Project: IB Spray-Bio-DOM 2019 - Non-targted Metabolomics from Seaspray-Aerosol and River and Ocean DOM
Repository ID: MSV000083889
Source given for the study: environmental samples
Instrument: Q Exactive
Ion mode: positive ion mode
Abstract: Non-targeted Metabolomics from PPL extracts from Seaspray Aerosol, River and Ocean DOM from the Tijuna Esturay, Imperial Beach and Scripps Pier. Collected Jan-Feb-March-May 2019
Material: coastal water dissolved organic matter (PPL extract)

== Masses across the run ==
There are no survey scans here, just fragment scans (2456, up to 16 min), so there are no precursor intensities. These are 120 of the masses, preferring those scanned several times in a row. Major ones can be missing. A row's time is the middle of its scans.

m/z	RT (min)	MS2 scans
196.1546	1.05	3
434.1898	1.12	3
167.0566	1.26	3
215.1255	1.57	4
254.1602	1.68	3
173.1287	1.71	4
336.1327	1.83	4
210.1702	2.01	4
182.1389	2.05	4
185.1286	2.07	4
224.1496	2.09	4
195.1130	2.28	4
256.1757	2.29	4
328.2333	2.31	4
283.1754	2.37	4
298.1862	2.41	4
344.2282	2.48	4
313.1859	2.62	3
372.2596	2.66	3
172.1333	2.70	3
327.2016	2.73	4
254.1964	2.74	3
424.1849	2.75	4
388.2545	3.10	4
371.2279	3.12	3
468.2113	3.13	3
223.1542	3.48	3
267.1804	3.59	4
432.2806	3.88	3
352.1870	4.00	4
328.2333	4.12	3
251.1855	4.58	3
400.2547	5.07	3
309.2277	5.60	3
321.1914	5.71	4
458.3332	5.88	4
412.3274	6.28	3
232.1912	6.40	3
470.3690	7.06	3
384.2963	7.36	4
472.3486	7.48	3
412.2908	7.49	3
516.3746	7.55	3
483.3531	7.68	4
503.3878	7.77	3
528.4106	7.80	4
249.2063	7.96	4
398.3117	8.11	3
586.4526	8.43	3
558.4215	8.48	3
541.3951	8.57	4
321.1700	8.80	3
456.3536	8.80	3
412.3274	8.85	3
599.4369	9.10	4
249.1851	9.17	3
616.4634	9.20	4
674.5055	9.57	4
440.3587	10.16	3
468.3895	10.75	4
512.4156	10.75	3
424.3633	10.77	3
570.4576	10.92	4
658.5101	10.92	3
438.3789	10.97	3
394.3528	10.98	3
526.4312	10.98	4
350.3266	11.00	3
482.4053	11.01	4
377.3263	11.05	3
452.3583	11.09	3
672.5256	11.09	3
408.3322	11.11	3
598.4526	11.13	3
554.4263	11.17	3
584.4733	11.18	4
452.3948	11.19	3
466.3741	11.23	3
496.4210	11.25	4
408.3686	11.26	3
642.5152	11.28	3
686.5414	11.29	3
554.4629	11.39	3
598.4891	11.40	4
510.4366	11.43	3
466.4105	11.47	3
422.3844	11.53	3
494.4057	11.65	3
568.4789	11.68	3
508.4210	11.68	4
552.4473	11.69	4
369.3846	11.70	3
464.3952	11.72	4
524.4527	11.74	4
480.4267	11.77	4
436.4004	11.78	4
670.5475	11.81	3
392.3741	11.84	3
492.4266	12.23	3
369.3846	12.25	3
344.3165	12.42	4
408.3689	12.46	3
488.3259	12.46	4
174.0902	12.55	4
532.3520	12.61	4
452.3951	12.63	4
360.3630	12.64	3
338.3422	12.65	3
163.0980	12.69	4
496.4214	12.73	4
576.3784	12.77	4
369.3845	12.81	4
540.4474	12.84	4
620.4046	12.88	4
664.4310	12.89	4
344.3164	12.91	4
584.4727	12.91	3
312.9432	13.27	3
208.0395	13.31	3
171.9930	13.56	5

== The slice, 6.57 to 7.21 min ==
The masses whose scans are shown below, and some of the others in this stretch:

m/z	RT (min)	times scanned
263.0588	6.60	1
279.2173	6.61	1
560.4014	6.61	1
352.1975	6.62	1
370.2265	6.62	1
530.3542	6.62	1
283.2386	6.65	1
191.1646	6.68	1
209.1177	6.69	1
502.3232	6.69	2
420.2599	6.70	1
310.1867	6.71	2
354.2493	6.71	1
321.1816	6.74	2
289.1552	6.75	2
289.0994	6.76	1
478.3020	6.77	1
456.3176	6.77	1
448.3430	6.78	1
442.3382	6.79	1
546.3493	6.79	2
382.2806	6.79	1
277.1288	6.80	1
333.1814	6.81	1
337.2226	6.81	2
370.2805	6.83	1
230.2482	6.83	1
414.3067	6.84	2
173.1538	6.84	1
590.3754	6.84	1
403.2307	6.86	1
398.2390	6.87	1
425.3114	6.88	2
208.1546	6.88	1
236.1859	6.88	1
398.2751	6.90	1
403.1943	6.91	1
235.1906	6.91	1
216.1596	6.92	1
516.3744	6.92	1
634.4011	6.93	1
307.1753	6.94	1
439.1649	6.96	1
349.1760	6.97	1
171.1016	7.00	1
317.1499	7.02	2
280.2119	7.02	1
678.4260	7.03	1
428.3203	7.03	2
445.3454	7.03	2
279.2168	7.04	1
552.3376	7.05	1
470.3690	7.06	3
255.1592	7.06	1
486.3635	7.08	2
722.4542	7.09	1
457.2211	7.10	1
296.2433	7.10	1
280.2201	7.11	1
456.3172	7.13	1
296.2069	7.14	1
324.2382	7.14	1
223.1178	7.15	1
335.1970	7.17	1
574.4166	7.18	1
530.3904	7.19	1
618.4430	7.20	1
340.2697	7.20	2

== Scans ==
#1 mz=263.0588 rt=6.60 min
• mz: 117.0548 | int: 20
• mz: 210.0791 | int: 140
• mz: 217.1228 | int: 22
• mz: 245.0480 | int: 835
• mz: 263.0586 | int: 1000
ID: Clonixin, Cc1c(Cl)cccc1Nc1ncccc1C(=O)O or a close isomer (C13H11ClN2O2, [M+H]+). Confidence 0.96.
Possible structures for C13H11ClN2O2 [M+H]+ (probability):
- Clonixin, Cc1c(Cl)cccc1Nc1ncccc1C(=O)O, p=0.49
- not listed, p=0.51
Peak formulas, by exact mass:
- 210.0791 = C13H10N2O+•
- 245.0480 = C13H10ClN2O+
- 263.0586 = precursor

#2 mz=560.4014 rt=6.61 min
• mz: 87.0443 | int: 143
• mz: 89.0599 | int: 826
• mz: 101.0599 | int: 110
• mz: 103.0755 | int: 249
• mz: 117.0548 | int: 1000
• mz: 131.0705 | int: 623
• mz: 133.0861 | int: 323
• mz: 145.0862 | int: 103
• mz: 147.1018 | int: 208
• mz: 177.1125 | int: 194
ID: C26H58NO11+; most likely C26H54O11 as [M+NH4]+. No structure assigned. Confidence 0.98.
Peak formulas, by exact mass:
- 87.0443 = C4H7O2+
- 89.0599 = C4H9O2+
- 101.0599 = C5H9O2+
- 103.0755 = C5H11O2+
- 117.0548 = C5H9O3+
- 131.0705 = C6H11O3+
- 145.0862 = C7H13O3+
- 147.1018 = C7H15O3+
- 177.1125 = C8H17O4+

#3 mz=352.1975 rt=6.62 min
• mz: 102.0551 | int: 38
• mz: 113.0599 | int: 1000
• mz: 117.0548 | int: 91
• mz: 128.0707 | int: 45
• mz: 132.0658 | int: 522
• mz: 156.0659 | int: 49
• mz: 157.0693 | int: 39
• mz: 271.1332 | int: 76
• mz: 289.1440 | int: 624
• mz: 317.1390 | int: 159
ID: By mass alone: 132.0658 C5H10NO3+, 117.0548 C5H9O3+, 113.0599 C6H9O2+.

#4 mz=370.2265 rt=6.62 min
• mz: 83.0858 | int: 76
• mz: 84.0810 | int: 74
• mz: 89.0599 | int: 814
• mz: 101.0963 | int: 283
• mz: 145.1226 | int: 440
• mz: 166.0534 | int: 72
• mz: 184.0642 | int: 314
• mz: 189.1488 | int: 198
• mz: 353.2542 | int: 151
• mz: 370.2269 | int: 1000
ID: Composition C16H36NO6S+; not identified further. Confidence 0.91.
Possible structures (probability):
- CCCCCCCCOCC(O)C[N+](C)(C)CC(O)CS(=O)(=O)O as [M]+, p=0.23
- CCCCC(CC)COCC(O)C[N+](C)(C)CC(O)CS(=O)(=O)[O-] as [M+H]+, p=0.13
- not listed, p=0.64
Peak formulas, by exact mass:
- 83.0858 = C6H11+
- 84.0810 = C5H10N+
- 89.0599 = C4H9O2+
- 101.0963 = C6H13O+
- 145.1226 = C8H17O2+
- 166.0534 = C5H12NO3S+
- 184.0642 = C5H14NO4S+
- 189.1488 = C10H21O3+
- 370.2269 = precursor

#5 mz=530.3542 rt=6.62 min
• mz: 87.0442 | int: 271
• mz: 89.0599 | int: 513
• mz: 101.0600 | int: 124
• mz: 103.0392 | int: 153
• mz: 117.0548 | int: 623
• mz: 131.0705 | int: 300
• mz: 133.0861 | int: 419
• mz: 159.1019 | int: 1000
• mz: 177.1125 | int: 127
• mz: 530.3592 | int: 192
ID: C24H52NO11+; most likely C24H48O11 as [M+NH4]+. No structure assigned. Confidence 0.98.
Peak formulas, by exact mass:
- 87.0442 = C4H7O2+
- 89.0599 = C4H9O2+
- 101.0600 = C5H9O2+
- 103.0392 = C4H7O3+
- 117.0548 = C5H9O3+
- 131.0705 = C6H11O3+
- 159.1019 = C8H15O3+
- 177.1125 = C8H17O4+
- 530.3592 = precursor

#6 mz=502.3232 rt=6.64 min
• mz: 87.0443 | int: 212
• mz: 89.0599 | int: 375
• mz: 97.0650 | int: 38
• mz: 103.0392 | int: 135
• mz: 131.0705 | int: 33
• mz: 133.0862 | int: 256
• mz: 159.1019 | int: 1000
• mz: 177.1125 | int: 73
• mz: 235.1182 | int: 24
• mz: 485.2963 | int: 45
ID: Composition C22H48NO11+; not identified further. Confidence 1.00.
Peak formulas, by exact mass:
- 87.0443 = C4H7O2+
- 89.0599 = C4H9O2+
- 103.0392 = C4H7O3+
- 159.1019 = C8H15O3+
- 177.1125 = C8H17O4+
- 485.2963 = C22H45O11+

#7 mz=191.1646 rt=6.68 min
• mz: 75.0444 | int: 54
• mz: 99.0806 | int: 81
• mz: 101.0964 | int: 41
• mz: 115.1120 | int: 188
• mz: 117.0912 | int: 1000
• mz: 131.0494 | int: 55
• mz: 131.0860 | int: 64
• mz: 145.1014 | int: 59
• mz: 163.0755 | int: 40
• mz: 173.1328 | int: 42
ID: C10H23O3+; most likely C10H22O3 as [M+H]+. No structure assigned. Confidence 0.94.
Peak formulas, by exact mass:
- 75.0444 = C3H7O2+
- 99.0806 = C6H11O+
- 101.0964 = C6H13O+
- 115.1120 = C7H15O+
- 117.0912 = C6H13O2+

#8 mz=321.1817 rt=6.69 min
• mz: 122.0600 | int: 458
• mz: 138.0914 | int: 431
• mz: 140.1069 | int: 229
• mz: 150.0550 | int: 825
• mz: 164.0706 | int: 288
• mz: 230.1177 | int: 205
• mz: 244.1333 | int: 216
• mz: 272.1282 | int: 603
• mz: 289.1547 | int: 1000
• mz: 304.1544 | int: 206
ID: C17H25N2O4+; most likely C17H24N2O4 as [M+H]+. No structure assigned. Confidence 0.84.
Peak formulas, by exact mass:
- 122.0600 = C7H8NO+
- 138.0914 = C8H12NO+
- 140.1069 = C8H14NO+
- 150.0550 = C8H8NO2+
- 164.0706 = C9H10NO2+
- 230.1177 = C14H16NO2+
- 244.1333 = C15H18NO2+
- 272.1282 = C16H18NO3+
- 289.1547 = C16H21N2O3+
- 304.1544 = C17H22NO4+

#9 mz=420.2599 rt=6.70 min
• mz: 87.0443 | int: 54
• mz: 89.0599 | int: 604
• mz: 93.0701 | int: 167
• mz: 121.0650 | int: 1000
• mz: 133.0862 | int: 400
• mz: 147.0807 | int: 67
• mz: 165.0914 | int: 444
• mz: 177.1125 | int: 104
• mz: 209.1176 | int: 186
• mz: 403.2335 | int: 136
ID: [M+NH4]+ of C20H34O8, probably OCCOCCOCCOCCOCCOCCOCCOc1ccccc1. Confidence 0.78.
Possible structures for C20H34O8 [M+NH4]+ (probability):
- OCCOCCOCCOCCOCCOCCOCCOc1ccccc1, p=0.78
- not listed, p=0.22
Peak formulas, by exact mass:
- 87.0443 = C4H7O2+
- 89.0599 = C4H9O2+ (*CCOCCO)
- 93.0701 = C7H9+
- 121.0650 = C8H9O+ (*CCOc1ccccc1)
- 147.0807 = C10H11O+
- 165.0914 = C10H13O2+ (*CCOCCOc1ccccc1)
- 177.1125 = C8H17O4+ (*CCOCCOCCOCCO)
- 209.1176 = C12H17O3+ (*CCOCCOCCOc1ccccc1)
- 403.2335 = C20H35O8+

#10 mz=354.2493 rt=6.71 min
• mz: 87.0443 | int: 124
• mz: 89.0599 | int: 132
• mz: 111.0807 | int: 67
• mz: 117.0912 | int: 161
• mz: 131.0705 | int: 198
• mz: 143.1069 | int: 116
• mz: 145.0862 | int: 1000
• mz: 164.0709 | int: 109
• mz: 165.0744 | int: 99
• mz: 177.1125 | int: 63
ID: C16H36NO7+; most likely C16H32O7 as [M+NH4]+. No structure assigned. Confidence 0.82.
Peak formulas, by exact mass:
- 87.0443 = C4H7O2+
- 89.0599 = C4H9O2+
- 111.0807 = C7H11O+
- 117.0912 = C6H13O2+
- 131.0705 = C6H11O3+
- 143.1069 = C8H15O2+
- 145.0862 = C7H13O3+
- 164.0709 = C9H10NO2+
- 177.1125 = C8H17O4+

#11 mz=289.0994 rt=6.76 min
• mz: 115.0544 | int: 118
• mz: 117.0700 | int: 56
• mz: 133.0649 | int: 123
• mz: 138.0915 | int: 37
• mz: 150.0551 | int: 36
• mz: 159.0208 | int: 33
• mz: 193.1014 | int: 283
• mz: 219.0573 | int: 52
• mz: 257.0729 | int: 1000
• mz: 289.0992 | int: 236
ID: Mass differences fit CH4O to 257.0729. By mass alone: 117.0700 C9H9+, 115.0544 C9H7+.

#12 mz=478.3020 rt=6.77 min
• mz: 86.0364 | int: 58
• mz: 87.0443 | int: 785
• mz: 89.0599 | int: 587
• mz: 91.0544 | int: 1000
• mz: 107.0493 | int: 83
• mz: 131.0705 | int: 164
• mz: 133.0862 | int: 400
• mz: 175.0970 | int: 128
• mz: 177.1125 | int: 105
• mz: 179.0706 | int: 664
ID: [M+NH4]+ of C23H40O9; best candidate, uncertain: OCCOCCOCCOCCOCCOCCOCCOCCOCc1ccccc1. Confidence 0.61. Class: Benzene and substituted derivatives.
Possible structures for C23H40O9 [M+NH4]+ (probability):
- OCCOCCOCCOCCOCCOCCOCCOCCOCc1ccccc1, p=0.61
- OCCOCCOCCOCCOCCOCCOCCOCC(O)Cc1ccccc1, p=0.03
- not listed, p=0.36
Peak formulas, by exact mass:
- 87.0443 = C4H7O2+
- 89.0599 = C4H9O2+
- 91.0544 = C7H7+
- 107.0493 = C7H7O+
- 131.0705 = C6H11O3+
- 175.0970 = C8H15O4+
- 177.1125 = C8H17O4+
- 179.0706 = C10H11O3+

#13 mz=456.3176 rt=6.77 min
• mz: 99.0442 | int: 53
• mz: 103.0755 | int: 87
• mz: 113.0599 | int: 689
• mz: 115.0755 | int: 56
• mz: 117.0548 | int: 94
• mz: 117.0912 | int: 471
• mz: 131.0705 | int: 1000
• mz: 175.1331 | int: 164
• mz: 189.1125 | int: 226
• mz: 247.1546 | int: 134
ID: C21H46NO9+; most likely C21H42O9 as [M+NH4]+. No structure assigned. This scan alone may not settle the call. Confidence 0.75.
Peak formulas, by exact mass:
- 99.0442 = C5H7O2+
- 103.0755 = C5H11O2+
- 113.0599 = C6H9O2+
- 115.0755 = C6H11O2+
- 117.0548 = C5H9O3+
- 117.0912 = C6H13O2+
- 131.0705 = C6H11O3+
- 175.1331 = C9H19O3+
- 189.1125 = C9H17O4+
- 247.1546 = C12H23O5+

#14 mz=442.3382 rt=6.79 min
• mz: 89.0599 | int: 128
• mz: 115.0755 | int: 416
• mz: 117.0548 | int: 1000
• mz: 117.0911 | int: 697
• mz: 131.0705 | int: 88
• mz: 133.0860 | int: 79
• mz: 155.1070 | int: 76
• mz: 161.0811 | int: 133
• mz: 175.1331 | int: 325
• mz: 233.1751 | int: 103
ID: [M+NH4]+ of C21H44O8; a weak lead is PPG (7), CC(O)COC(C)COC(C)COC(C)COC(C)COC(C)COC(C)CO or something close to it. Confidence 0.64.
Possible structures for C21H44O8 [M+NH4]+ (probability):
- PPG (7), CC(O)COC(C)COC(C)COC(C)COC(C)COC(C)COC(C)CO, p=0.25
- OCCCOCCCOCCCOCCCOCCCOCCCOCCCO, p=0.16
- not listed, p=0.59
Peak formulas, by exact mass:
- 89.0599 = C4H9O2+
- 115.0755 = C6H11O2+
- 117.0548 = C5H9O3+
- 117.0911 = C6H13O2+
- 131.0705 = C6H11O3+
- 155.1070 = C9H15O2+
- 161.0811 = C7H13O4+
- 175.1331 = C9H19O3+
- 233.1751 = C12H25O4+

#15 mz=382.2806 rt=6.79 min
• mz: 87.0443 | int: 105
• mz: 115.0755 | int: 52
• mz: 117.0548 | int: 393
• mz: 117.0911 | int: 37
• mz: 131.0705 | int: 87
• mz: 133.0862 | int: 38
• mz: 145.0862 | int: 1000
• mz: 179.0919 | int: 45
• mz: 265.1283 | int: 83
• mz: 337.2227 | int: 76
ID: C18H40NO7+; most likely C18H36O7 as [M+NH4]+. No structure assigned. Confidence 0.83.
Peak formulas, by exact mass:
- 87.0443 = C4H7O2+
- 115.0755 = C6H11O2+
- 117.0548 = C5H9O3+
- 131.0705 = C6H11O3+
- 145.0862 = C7H13O3+
- 179.0919 = C7H15O5+
- 337.2227 = C16H33O7+

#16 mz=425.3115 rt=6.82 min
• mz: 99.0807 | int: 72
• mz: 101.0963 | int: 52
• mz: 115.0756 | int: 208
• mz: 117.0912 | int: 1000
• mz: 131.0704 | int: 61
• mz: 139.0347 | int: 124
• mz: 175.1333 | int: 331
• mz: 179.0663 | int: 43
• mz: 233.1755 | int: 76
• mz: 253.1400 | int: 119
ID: [M+H]+ of C21H44O8; best candidate, uncertain: PPG (7), CC(O)COC(C)COC(C)COC(C)COC(C)COC(C)COC(C)CO. Confidence 0.55.
Possible structures for C21H44O8 [M+H]+ (probability):
- PPG (7), CC(O)COC(C)COC(C)COC(C)COC(C)COC(C)COC(C)CO, p=0.55
- CC(O)COCC(C)OCC(C)OCC(C)OCC(C)OCC(C)OCC(C)O, p=0.07
- OCCCOCCCOCCCOCCCOCCCOCCCOCCCO, p=0.06
- not listed, p=0.32
Peak formulas, by exact mass:
- 99.0807 = C6H11O+
- 101.0963 = C6H13O+
- 115.0756 = C6H11O2+
- 117.0912 = C6H13O2+
- 131.0704 = C6H11O3+
- 175.1333 = C9H19O3+
- 233.1755 = C12H25O4+

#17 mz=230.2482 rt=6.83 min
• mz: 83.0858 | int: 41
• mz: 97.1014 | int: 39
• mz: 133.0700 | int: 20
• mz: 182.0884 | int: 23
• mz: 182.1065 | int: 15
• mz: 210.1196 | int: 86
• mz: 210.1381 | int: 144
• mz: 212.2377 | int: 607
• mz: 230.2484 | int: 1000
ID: C14H32NO+; most likely C14H31NO as [M+H]+. No structure assigned. This scan alone may not settle the call. Confidence 0.92.
Peak formulas, by exact mass:
- 83.0858 = C6H11+
- 97.1014 = C7H13+
- 212.2377 = C14H30N+
- 230.2484 = precursor

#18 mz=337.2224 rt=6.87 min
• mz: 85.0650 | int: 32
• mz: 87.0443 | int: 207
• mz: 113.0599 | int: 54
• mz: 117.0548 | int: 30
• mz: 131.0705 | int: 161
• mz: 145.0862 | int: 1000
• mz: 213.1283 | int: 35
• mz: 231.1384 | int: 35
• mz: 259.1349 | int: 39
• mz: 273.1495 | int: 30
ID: Best ion formula, uncertain: C16H33O7+. This ion alone may not settle the call. Confidence 0.63.
Peak formulas, by exact mass:
- 87.0443 = C4H7O2+
- 113.0599 = C6H9O2+
- 131.0705 = C6H11O3+
- 145.0862 = C7H13O3+

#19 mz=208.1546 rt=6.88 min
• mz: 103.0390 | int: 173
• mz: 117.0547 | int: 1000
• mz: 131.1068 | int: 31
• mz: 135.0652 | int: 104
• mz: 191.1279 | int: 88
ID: C9H22NO4+; most likely C9H18O4 as [M+NH4]+. No structure assigned. Some main peaks are unassigned, so the spectrum may be mixed.

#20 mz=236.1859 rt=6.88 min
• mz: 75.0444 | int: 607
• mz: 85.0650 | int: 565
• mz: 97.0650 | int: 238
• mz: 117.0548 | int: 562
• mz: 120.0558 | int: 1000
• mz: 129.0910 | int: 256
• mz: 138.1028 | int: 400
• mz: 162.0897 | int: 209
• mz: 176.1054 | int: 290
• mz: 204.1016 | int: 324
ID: Best ion formula, uncertain: C11H26NO4+. This scan alone may not settle the call. Confidence 0.71.
Peak formulas, by exact mass:
- 75.0444 = C3H7O2+
- 85.0650 = C5H9O+
- 97.0650 = C6H9O+
- 117.0548 = C5H9O3+
- 129.0910 = C7H13O2+

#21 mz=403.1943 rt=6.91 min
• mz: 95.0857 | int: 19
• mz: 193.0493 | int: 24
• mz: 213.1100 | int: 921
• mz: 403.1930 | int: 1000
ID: C17H32NaO9+; most likely C17H32O9 as [M+Na]+. No structure assigned. Confidence 0.88. Class: Carboxylic acids and derivatives. This ion alone may not settle the call.
Peak formulas, by exact mass:
- 213.1100 = C9H18NaO4+
- 403.1930 = precursor

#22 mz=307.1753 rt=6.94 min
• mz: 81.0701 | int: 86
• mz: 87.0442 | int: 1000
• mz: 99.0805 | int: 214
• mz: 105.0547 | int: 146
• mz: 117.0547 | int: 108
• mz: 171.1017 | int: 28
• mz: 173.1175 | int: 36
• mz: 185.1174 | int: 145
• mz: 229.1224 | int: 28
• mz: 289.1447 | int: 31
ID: C14H27O7+; most likely C14H26O7 as [M+H]+. No structure assigned. Confidence 0.72.
Peak formulas, by exact mass:
- 81.0701 = C6H9+
- 87.0442 = C4H7O2+
- 99.0805 = C6H11O+
- 105.0547 = C4H9O3+
- 117.0547 = C5H9O3+
- 185.1174 = C10H17O3+

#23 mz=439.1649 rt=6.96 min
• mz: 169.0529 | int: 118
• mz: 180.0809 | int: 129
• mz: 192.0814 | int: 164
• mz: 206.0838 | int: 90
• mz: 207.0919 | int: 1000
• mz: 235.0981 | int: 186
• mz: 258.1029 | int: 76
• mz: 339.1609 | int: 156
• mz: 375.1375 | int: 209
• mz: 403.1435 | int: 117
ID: [M+H]+ of C22H23ClN6O2; a weak lead is CC(O)CCc1nc(Cl)c(CO)n1Cc1ccc(-c2ccccc2-c2nn[nH]n2)cc1 or something close to it. Confidence 0.52.
Possible structures for C22H23ClN6O2 [M+H]+ (probability):
- CC(O)CCc1nc(Cl)c(CO)n1Cc1ccc(-c2ccccc2-c2nn[nH]n2)cc1, p=0.23
- CCCC(O)c1nc(Cl)c(CO)n1Cc1ccc(-c2ccccc2-c2nn[nH]n2)cc1, p=0.06
- not listed, p=0.71
Peak formulas, by exact mass:
- 169.0529 = C8H10ClN2+
- 180.0809 = C13H10N+
- 192.0814 = C14H10N+
- 207.0919 = C14H11N2+
- 235.0981 = C14H11N4+
- 258.1029 = C17H12N3+
- 339.1609 = C22H19N4+
- 403.1435 = C22H20ClN6+

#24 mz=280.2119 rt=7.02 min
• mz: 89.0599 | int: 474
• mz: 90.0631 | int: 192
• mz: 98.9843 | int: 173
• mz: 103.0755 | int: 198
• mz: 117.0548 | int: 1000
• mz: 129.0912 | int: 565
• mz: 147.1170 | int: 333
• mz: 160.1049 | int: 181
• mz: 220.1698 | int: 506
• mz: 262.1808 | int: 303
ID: C13H30NO5+; most likely C13H26O5 as [M+NH4]+. No structure assigned. Confidence 0.90. Class: Carboxylic acids and derivatives.
Possible structures for C13H26O5 [M+NH4]+ (probability):
- methyl 2-[2-(2-hexoxyethoxy)ethoxy]acetate, CCCCCCOCCOCCOCC(=O)OC, p=0.10
- not listed, p=0.90
Peak formulas, by exact mass:
- 89.0599 = C4H9O2+
- 103.0755 = C5H11O2+
- 117.0548 = C5H9O3+
- 129.0912 = C7H13O2+
- 147.1170 = C11H15+

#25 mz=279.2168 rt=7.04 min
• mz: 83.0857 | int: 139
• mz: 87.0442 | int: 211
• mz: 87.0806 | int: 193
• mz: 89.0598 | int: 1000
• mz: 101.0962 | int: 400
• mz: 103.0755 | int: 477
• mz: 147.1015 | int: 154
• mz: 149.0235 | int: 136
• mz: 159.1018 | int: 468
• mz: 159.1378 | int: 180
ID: C14H31O5+; most likely C14H30O5 as [M+H]+. No structure assigned. Confidence 0.94. Class: Organooxygen compounds.
Peak formulas, by exact mass:
- 83.0857 = C6H11+
- 87.0442 = C4H7O2+
- 87.0806 = C5H11O+
- 89.0598 = C4H9O2+
- 101.0962 = C6H13O+
- 103.0755 = C5H11O2+
- 147.1015 = C7H15O3+
- 159.1378 = C9H19O2+

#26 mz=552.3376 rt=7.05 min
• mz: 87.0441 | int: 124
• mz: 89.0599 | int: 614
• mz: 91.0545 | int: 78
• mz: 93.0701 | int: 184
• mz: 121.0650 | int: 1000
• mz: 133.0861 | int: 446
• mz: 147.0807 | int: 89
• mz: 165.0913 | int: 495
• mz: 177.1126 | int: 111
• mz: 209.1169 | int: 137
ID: [M+NH4]+ of C26H46O11, probably OCCOCCOCCOCCOCCOCCOCCOCCOCCOCCOc1ccccc1. Confidence 0.74.
Possible structures for C26H46O11 [M+NH4]+ (probability):
- OCCOCCOCCOCCOCCOCCOCCOCCOCCOCCOc1ccccc1, p=0.74
- not listed, p=0.26
Peak formulas, by exact mass:
- 87.0441 = C4H7O2+
- 89.0599 = C4H9O2+ (*CCOCCO)
- 91.0545 = C7H7+
- 93.0701 = C7H9+
- 121.0650 = C8H9O+ (*CCOc1ccccc1)
- 147.0807 = C10H11O+
- 165.0913 = C10H13O2+ (*CCOCCOc1ccccc1)
- 177.1126 = C8H17O4+ (*CCOCCOCCOCCO)
- 209.1169 = C12H17O3+ (*CCOCCOCCOc1ccccc1)

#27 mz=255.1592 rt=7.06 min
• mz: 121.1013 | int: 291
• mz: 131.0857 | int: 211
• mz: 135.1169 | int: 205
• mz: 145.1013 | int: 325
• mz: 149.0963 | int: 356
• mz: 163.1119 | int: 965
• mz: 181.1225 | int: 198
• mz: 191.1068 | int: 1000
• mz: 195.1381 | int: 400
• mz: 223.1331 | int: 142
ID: Composition C14H23O4+; not identified further. Confidence 1.00.
Peak formulas, by exact mass:
- 121.1013 = C9H13+
- 131.0857 = C10H11+
- 135.1169 = C10H15+
- 145.1013 = C11H13+
- 149.0963 = C10H13O+
- 163.1119 = C11H15O+
- 181.1225 = C11H17O2+
- 191.1068 = C12H15O2+
- 195.1381 = C12H19O2+
- 223.1331 = C13H19O3+

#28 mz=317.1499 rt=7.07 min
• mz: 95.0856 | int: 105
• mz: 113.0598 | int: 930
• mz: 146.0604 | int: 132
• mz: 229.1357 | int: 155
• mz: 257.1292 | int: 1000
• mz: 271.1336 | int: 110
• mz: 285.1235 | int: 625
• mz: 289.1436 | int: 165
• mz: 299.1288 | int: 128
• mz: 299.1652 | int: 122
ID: C17H21N2O4+; most likely C17H20N2O4 as [M+H]+. No structure assigned. This scan alone may not settle the call. Confidence 0.72.
Peak formulas, by exact mass:
- 95.0856 = C7H11+
- 113.0598 = C6H9O2+
- 146.0604 = C9H8NO+
- 257.1292 = C15H17N2O2+
- 285.1235 = C16H17N2O3+

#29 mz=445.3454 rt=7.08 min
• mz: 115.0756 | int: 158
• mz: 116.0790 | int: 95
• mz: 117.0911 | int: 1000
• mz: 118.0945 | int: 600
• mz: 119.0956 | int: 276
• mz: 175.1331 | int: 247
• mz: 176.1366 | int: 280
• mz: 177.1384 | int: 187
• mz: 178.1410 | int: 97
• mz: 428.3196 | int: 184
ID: Mass differences fit NH3 to 428.3196. By mass alone: 117.0911 C6H13O2+, 115.0756 C6H11O2+.

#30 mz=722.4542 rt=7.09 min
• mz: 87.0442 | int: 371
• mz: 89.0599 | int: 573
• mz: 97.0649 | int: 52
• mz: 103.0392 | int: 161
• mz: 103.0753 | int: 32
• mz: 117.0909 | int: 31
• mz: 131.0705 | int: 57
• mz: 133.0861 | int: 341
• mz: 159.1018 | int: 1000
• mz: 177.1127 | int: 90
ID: Tentative formulas, best first: C32H68NO16+, score 0.64. The first would be C32H64O16 as [M+NH4]+. Under C32H68NO16+: assigned product ions: 177.1127 C8H17O4+, 159.1018 C8H15O3+, 131.0705 C6H11O3+, 103.0392 C4H7O3+, 97.0649 C6H9O+, 89.0599 C4H9O2+, 87.0442 C4H7O2+.

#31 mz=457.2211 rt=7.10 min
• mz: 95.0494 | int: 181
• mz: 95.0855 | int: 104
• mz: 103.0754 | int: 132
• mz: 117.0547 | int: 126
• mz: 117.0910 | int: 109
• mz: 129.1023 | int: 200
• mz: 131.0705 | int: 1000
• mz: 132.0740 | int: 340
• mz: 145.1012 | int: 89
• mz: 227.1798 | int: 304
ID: By mass alone: 145.1012 C11H13+, 131.0705 C6H11O3+, 129.1023 C6H13N2O+, 117.0910 C6H13O2+, 117.0547 C5H9O3+, 103.0754 C5H11O2+, 95.0855 C7H11+, 95.0494 C6H7O+.

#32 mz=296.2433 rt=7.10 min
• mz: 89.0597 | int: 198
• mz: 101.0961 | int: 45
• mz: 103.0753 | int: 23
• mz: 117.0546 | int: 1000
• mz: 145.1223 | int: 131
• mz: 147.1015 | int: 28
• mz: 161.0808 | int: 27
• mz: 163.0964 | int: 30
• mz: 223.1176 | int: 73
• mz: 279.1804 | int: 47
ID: Comes out with scan 25, and the two masses fit one molecule, C14H30O5, as [M+H]+ there and [M+NH4]+ here. The ion is then C14H34NO5+.
Peak formulas, by exact mass:
- 89.0597 = C4H9O2+
- 101.0961 = C6H13O+
- 117.0546 = C5H9O3+
- 145.1223 = C8H17O2+

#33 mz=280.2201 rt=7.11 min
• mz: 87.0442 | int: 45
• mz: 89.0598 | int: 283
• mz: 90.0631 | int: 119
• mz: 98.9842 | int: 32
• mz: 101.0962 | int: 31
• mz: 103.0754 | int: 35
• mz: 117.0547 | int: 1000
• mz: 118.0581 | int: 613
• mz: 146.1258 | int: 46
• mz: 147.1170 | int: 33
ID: C14H31O5+; most likely C14H30O5 as [M+H]+. No structure assigned. What was isolated is the M+1 isotope of that ion. Confidence 0.91.

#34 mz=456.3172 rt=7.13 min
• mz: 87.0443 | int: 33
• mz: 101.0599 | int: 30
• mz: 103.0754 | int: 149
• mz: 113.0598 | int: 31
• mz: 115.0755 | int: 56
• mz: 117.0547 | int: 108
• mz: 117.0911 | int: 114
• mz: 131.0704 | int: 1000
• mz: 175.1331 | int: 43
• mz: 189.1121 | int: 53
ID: C21H46NO9+; most likely C21H42O9 as [M+NH4]+. No structure assigned. Confidence 0.91.
Peak formulas, by exact mass:
- 103.0754 = C5H11O2+
- 115.0755 = C6H11O2+
- 117.0547 = C5H9O3+
- 117.0911 = C6H13O2+
- 131.0704 = C6H11O3+
- 175.1331 = C9H19O3+
- 189.1121 = C9H17O4+

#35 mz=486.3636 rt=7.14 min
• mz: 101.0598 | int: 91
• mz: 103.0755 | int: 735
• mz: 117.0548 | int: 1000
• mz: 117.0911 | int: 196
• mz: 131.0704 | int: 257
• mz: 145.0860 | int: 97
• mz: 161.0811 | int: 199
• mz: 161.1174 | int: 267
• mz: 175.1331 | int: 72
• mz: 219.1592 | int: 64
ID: C23H52NO9+; most likely C23H48O9 as [M+NH4]+. No structure assigned. Confidence 0.91.
Peak formulas, by exact mass:
- 101.0598 = C5H9O2+
- 103.0755 = C5H11O2+
- 117.0548 = C5H9O3+
- 117.0911 = C6H13O2+
- 131.0704 = C6H11O3+
- 145.0860 = C7H13O3+
- 161.0811 = C7H13O4+
- 161.1174 = C8H17O3+
- 175.1331 = C9H19O3+
- 219.1592 = C11H23O4+

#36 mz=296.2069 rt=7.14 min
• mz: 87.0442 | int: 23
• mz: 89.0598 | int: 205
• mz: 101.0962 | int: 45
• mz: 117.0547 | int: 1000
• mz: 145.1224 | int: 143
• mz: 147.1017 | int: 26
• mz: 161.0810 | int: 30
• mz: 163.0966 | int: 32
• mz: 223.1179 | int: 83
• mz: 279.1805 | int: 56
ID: [M+NH4]+ of C13H26O6; best candidate, uncertain: methyl 2-[2-[2-(2-butoxyethoxy)ethoxy]ethoxy]acetate, CCCCOCCOCCOCCOCC(=O)OC. Confidence 0.66.
Possible structures for C13H26O6 [M+NH4]+ (probability):
- methyl 2-[2-[2-(2-butoxyethoxy)ethoxy]ethoxy]acetate, CCCCOCCOCCOCCOCC(=O)OC, p=0.66
- not listed, p=0.34
Peak formulas, by exact mass:
- 89.0598 = C4H9O2+
- 101.0962 = C6H13O+
- 117.0547 = C5H9O3+
- 145.1224 = C8H17O2+
- 223.1179 = C9H19O6+
- 279.1805 = C13H27O6+

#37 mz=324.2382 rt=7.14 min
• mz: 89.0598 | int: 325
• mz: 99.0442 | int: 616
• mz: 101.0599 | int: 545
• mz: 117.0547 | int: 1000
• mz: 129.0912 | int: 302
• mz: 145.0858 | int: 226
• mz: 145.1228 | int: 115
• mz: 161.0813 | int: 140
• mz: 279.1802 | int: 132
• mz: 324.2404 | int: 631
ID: Mass differences fit C2H7N to 279.1802. Tentative formulas, best first: C15H34NO6+, score 0.73. Under C15H34NO6+: fragments: 279.1802 C13H27O6+, 161.0813 C7H13O4+, 145.1228 C8H17O2+, 145.0858 C7H13O3+, 129.0912 C7H13O2+, 117.0547 C5H9O3+, 101.0599 C5H9O2+, 99.0442 C5H7O2+, 89.0598 C4H9O2+.

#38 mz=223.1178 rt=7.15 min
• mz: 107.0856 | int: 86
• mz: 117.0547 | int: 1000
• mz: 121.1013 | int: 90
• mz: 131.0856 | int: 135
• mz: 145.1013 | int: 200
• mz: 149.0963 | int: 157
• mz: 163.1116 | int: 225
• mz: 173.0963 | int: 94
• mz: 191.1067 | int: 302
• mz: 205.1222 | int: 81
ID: C9H19O6+; most likely C9H18O6 as [M+H]+. No structure assigned. Some main peaks are unassigned, so the spectrum may be mixed.

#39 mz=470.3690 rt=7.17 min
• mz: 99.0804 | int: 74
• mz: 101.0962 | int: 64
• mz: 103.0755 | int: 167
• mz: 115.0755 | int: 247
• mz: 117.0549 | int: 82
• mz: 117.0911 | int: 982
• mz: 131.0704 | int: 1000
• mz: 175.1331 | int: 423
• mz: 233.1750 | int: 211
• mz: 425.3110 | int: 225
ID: Mass differences fit C2H7N to 425.3110. By mass alone: 131.0704 C6H11O3+, 117.0911 C6H13O2+, 117.0549 C5H9O3+, 115.0755 C6H11O2+, 103.0755 C5H11O2+, 101.0962 C6H13O+, 99.0804 C6H11O+.

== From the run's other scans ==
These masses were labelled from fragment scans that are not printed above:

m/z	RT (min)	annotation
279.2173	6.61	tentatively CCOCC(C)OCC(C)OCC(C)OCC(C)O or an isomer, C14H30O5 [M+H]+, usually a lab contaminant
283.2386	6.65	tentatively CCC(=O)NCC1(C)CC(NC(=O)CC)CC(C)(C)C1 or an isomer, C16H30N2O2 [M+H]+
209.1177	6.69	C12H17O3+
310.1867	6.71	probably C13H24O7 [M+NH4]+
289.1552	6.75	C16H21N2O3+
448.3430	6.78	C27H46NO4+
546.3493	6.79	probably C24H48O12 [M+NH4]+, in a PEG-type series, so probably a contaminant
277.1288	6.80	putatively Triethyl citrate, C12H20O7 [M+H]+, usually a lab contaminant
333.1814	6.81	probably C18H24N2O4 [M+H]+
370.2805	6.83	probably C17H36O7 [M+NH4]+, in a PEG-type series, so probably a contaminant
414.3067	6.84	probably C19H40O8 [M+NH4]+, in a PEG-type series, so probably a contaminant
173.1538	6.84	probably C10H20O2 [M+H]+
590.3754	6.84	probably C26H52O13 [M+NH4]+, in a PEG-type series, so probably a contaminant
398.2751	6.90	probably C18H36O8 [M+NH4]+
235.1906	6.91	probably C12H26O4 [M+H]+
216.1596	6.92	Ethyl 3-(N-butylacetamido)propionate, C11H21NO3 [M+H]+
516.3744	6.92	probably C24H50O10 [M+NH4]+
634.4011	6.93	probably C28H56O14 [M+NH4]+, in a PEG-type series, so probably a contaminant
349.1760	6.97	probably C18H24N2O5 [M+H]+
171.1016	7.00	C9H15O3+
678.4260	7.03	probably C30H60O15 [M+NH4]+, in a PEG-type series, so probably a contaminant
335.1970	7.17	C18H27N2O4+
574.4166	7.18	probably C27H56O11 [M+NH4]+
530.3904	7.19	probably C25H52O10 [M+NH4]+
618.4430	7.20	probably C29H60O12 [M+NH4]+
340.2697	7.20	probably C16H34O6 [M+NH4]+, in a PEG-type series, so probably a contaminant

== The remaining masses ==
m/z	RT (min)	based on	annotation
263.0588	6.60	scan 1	Clonixin or an isomer, C13H11ClN2O2 [M+H]+
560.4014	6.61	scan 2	probably C26H54O11 [M+NH4]+
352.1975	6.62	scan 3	unknown
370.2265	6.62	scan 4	C16H36NO6S+
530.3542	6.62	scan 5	probably C24H48O11 [M+NH4]+
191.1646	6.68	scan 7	probably C10H22O3 [M+H]+
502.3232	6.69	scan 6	C22H48NO11+, in a PEG-type series, so probably a contaminant
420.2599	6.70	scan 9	likely OCCOCCOCCOCCOCCOCCOCCOc1ccccc1, C20H34O8 [M+NH4]+, usually a lab contaminant
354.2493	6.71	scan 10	probably C16H32O7 [M+NH4]+
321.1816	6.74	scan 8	probably C17H24N2O4 [M+H]+
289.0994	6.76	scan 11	unknown
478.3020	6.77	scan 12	tentatively OCCOCCOCCOCCOCCOCCOCCOCCOCc1ccccc1, C23H40O9 [M+NH4]+, usually a lab contaminant
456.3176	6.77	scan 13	probably C21H42O9 [M+NH4]+
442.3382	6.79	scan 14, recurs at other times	tentatively PPG (7) or an isomer, C21H44O8 [M+NH4]+, usually a lab contaminant (perhaps background, or a peak's tail)
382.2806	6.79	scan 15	probably C18H36O7 [M+NH4]+
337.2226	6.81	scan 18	tentatively C16H33O7+
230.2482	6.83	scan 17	probably C14H31NO [M+H]+
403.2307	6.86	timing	probably [M+Na]+ of the molecule that gives 398.2751 (C18H36O8)
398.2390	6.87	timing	probably [M+NH4]+ of the molecule that gives 403.1943 (C17H32O9)
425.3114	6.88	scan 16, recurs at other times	tentatively PPG (7), C21H44O8 [M+H]+, usually a lab contaminant (perhaps background, or a peak's tail)
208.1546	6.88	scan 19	probably C9H18O4 [M+NH4]+ (the spectrum may be mixed)
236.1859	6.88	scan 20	tentatively C11H26NO4+
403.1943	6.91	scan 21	probably C17H32O9 [M+Na]+
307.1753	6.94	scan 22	probably C14H26O7 [M+H]+
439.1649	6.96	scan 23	tentatively CC(O)CCc1nc(Cl)c(CO)n1Cc1ccc(-c2ccccc2-c2nn[nH]n2)cc1 or an isomer, C22H23ClN6O2 [M+H]+
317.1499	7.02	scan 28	probably C17H20N2O4 [M+H]+
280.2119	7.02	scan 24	probably C13H26O5 [M+NH4]+
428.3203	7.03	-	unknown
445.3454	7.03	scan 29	unknown
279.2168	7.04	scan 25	probably C14H30O5 [M+H]+
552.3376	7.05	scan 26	likely OCCOCCOCCOCCOCCOCCOCCOCCOCCOCCOc1ccccc1, C26H46O11 [M+NH4]+, usually a lab contaminant
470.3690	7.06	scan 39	unknown
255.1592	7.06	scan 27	C14H23O4+
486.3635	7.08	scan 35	probably C23H48O9 [M+NH4]+
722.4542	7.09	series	probably a PEG-type polymer or detergent, in a series 44.026 Da apart in neutral mass
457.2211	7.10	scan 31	unknown
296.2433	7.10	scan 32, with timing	probably [M+NH4]+ of the molecule that gives 279.2168 (C14H30O5)
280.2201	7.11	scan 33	perhaps an isotope peak of C14H31O5+
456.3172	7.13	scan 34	probably C21H42O9 [M+NH4]+
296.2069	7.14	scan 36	tentatively methyl 2-[2-[2-(2-butoxyethoxy)ethoxy]ethoxy]acetate, C13H26O6 [M+NH4]+, usually a lab contaminant
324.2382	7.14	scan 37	unknown
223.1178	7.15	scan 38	probably C9H18O6 [M+H]+ (the spectrum may be mixed)

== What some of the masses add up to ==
- At 6.90 min, 2 masses probably come from one molecule, C18H36O8: 398.2751 [M+NH4]+ and 403.2307 [M+Na]+.
- At 6.91 min, 2 masses probably come from one molecule, C17H32O9: 403.1943 [M+Na]+ and 398.2390 [M+NH4]+.
- At 7.04 min, 2 masses probably come from one molecule, C14H30O5: 279.2168 [M+H]+ and 296.2433 [M+NH4]+.